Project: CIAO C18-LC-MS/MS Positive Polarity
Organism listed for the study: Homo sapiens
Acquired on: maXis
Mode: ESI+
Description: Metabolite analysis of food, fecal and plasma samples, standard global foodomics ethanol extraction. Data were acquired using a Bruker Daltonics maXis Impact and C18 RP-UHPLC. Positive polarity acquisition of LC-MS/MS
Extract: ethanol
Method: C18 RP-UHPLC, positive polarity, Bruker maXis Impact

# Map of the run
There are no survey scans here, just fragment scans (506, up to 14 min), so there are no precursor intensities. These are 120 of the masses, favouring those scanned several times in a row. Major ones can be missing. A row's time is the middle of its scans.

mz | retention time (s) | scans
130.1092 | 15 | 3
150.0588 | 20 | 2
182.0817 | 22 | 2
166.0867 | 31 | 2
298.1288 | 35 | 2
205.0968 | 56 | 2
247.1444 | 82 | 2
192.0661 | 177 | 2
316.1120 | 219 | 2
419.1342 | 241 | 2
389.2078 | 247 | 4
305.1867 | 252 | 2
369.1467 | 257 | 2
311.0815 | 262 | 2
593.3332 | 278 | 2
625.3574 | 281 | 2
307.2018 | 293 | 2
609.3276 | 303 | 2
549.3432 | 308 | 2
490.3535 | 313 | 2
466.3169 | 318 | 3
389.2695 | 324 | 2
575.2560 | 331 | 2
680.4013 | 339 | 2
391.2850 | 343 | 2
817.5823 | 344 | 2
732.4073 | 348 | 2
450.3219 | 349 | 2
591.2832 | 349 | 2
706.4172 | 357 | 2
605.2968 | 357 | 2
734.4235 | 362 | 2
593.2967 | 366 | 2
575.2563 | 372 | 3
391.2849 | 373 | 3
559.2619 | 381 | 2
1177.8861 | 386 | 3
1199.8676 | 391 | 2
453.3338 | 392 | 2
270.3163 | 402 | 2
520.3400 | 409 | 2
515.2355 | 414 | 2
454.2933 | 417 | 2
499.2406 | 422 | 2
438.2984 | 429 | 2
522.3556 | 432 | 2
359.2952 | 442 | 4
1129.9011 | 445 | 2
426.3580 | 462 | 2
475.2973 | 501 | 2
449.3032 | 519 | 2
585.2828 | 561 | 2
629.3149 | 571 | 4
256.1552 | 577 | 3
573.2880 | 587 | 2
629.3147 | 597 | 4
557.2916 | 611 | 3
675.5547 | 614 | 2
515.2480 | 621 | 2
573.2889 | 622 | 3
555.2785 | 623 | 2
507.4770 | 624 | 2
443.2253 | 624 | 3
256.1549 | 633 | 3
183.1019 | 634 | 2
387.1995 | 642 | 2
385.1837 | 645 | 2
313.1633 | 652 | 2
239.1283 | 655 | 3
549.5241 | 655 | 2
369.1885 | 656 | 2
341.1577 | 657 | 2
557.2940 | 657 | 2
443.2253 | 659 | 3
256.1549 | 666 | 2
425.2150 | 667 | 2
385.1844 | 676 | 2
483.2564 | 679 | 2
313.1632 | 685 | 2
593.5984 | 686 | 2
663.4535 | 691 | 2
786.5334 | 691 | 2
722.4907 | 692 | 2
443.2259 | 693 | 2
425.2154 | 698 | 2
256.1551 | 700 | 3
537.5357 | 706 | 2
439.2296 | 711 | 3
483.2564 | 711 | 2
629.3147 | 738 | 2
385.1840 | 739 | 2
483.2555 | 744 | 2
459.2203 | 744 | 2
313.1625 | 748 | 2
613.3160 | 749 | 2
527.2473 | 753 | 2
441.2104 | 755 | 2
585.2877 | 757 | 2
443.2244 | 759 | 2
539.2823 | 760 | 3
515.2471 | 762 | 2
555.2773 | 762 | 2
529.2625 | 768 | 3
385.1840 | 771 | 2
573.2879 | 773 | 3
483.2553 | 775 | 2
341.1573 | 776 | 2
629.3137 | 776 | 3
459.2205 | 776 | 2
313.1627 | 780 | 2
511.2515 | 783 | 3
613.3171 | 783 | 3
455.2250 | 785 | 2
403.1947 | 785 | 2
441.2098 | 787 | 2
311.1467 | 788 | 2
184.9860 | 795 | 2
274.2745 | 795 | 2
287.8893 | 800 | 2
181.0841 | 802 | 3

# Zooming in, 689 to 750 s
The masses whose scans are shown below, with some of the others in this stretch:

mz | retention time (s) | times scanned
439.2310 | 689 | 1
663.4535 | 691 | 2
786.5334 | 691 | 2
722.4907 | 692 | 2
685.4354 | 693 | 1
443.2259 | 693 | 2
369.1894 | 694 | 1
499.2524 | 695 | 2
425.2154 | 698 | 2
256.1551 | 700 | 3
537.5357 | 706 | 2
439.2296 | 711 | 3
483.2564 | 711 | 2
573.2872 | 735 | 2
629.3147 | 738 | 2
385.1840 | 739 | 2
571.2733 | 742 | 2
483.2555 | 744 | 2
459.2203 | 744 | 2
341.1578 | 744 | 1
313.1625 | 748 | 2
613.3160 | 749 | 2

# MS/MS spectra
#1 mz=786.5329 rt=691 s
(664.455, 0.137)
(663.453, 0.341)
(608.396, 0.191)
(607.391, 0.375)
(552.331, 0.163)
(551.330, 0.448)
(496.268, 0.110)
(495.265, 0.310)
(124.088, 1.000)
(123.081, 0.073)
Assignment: No confident formula. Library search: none.

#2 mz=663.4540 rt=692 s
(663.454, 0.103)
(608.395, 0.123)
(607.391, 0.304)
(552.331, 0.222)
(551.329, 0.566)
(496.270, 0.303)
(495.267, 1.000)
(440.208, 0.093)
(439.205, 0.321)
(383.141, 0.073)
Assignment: C42H63O4P, seen as [M+H]+. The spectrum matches Tris(2,4-di-tert-butylphenyl)phosphate, C(C)(C)(C)c1ccc(OP(=O)(Oc2ccc(C(C)(C)C)cc2C(C)(C)C)Oc2ccc(C(C)(C)C)cc2C(C)(C)C)c(C(C)(C)C)c1 (MSI level 2).
Peaks:
  663.454 precursor
  607.391 C38H56O4P+ (C4H8 lost)
  551.329 C34H48O4P+ (C8H16 lost)
  495.267 C30H40O4P+ (C12H24 lost)
  439.205 C26H32O4P+
  383.141 C22H24O4P+

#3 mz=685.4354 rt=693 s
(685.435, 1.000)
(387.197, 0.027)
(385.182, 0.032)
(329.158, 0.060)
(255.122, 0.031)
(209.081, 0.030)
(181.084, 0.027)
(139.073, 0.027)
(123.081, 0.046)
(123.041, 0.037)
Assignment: Comes out with scan 2, and together they fit one molecule, C42H63O4P, as [M+H]+ there and [M+Na]+ here. Going by this scan only: No confident formula. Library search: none.

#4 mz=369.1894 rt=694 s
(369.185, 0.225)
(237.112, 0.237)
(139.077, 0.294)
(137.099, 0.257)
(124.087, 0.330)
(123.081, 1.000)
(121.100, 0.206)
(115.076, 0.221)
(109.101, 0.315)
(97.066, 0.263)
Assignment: Best ion formula, uncertain: C17H30NaO7+. This ion alone may not settle the call.
Peaks:
  369.185 precursor
  115.076 C6H11O2+
  109.101 C8H13+
  97.066 C6H9O+

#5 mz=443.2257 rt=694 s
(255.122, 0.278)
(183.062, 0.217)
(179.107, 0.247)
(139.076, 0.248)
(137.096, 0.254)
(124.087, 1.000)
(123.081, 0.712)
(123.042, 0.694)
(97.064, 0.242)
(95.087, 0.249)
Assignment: Small ions: 124.087 C6H10N3+, 95.087 C7H11+. Candidate ion formulas, none certain: C20H36NaO9+ 0.16. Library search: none.

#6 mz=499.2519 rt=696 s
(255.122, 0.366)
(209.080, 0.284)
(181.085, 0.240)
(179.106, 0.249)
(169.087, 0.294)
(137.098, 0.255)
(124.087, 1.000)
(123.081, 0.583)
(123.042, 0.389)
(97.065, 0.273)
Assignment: Best ion formula, uncertain: C23H40NaO10+.
Peaks:
  179.106 C9H16NaO2+
  169.087 C9H13O3+
  97.065 C6H9O+

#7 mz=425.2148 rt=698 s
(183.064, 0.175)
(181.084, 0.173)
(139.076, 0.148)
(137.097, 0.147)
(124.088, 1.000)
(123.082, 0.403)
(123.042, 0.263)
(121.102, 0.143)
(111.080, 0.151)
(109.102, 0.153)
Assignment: C20H34NaO8+; most likely C20H34O8 as [M+Na]+. No structure assigned. This scan alone may not settle the call.
Peaks:
  183.064 C7H12NaO4+
  139.076 C8H11O2+
  137.097 C9H13O+
  109.102 C8H13+

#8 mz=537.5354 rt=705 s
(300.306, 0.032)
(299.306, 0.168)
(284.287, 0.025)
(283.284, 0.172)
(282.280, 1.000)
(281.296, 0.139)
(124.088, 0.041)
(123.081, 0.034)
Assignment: [M+H]+ of C34H68N2O2; a weak lead is N-[2-(hexadecanoylamino)ethyl]hexadecanamide, CCCCCCCCCCCCCCCC(=O)NCCNC(=O)CCCCCCCCCCCCCCC or something close to it.
Peaks:
  299.306 C18H39N2O+
  282.280 C18H36NO+
  281.296 C18H37N2+

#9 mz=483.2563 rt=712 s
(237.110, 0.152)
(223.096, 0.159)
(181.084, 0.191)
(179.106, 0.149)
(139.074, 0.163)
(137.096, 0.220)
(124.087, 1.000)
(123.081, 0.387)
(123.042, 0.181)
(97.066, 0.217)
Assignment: Small ions: 124.087 C6H10N3+, 97.066 C6H9O+. No confident formula. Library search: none.

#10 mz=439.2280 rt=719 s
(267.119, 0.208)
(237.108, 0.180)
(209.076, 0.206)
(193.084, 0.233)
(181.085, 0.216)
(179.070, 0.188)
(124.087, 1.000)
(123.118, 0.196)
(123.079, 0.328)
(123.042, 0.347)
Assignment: Small ions: 124.087 C6H10N3+, 123.118 C9H15+. No confident formula. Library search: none.

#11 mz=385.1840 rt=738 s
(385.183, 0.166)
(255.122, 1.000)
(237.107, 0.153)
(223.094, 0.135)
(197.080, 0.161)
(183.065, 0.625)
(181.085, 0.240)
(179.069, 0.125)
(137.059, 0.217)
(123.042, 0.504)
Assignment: Best ion formula, uncertain: C17H30NaO8+.
Peaks:
  385.183 precursor
  223.094 C10H16NaO4+ (C7H14O4 lost)
  183.065 C9H11O4+
  179.069 C8H12NaO3+

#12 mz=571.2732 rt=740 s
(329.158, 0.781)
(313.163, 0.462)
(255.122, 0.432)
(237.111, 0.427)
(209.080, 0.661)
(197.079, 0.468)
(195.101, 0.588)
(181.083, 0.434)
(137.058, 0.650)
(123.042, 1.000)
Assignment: Candidate ion formulas, none certain: C26H44NaO12+ 0.18. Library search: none.

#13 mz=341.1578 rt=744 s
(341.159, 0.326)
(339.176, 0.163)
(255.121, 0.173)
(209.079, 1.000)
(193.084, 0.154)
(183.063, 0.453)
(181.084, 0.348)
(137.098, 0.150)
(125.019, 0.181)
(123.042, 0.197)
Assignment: Best ion formula, uncertain: C15H26NaO7+. This ion alone may not settle the call.
Peaks:
  341.159 precursor
  193.084 C9H14NaO3+ (C6H12O4 lost)
  183.063 C7H12NaO4+ (C8H14O3 lost)

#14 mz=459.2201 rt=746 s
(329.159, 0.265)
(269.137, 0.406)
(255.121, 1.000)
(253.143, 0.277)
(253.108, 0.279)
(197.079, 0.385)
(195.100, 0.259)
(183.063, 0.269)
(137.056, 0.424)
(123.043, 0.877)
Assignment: Best ion formula, uncertain: C20H36NaO10+. This ion alone may not settle the call.
Peaks:
  269.137 C12H22NaO5+ (C8H14O5 lost)
  253.143 C12H22NaO4+
  183.063 C7H12NaO4+

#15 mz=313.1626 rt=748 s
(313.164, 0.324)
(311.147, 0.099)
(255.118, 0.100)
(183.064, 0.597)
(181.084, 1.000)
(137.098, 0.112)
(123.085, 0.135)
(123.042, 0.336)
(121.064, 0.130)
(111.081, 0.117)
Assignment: C14H26NaO6+; most likely C14H26O6 as [M+Na]+. No structure assigned.
Peaks:
  313.164 precursor
  183.064 C7H12NaO4+ (C7H14O2 lost)
  121.064 C8H9O+
  111.081 C7H11O+

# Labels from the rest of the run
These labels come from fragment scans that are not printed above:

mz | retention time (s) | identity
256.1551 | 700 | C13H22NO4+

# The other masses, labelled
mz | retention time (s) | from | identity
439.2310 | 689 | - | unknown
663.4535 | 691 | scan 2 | putatively Tris(2,4-di-tert-butylphenyl)phosphate, C42H63O4P [M+H]+, usually a lab contaminant
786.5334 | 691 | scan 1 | unknown
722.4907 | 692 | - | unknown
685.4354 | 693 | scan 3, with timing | probably [M+Na]+ of the molecule that gives 663.4535 (putatively Tris(2,4-di-tert-butylphenyl)phosphate), usually a lab contaminant
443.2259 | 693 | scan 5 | unknown
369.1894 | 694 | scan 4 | tentatively C17H30NaO7+
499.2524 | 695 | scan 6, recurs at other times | tentatively C23H40NaO10+ (perhaps background, or a peak's tail)
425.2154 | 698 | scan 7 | probably C20H34O8 [M+Na]+
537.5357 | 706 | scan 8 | tentatively N-[2-(hexadecanoylamino)ethyl]hexadecanamide or an isomer, C34H68N2O2 [M+H]+, usually a lab contaminant
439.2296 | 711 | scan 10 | unknown
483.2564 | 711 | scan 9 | unknown
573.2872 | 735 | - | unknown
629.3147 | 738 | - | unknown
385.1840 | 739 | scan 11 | tentatively C17H30NaO8+
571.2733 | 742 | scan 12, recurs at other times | unknown (perhaps background, or a peak's tail)
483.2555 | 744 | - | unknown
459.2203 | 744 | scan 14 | tentatively C20H36NaO10+
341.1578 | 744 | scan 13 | tentatively C15H26NaO7+
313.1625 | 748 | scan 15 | probably C14H26O6 [M+Na]+
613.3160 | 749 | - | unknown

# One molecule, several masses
- At 691 s, 2 masses probably come from one molecule, putatively Tris(2,4-di-tert-butylphenyl)phosphate (C42H63O4P), usually a lab contaminant: 663.4535 [M+H]+ and 685.4354 [M+Na]+.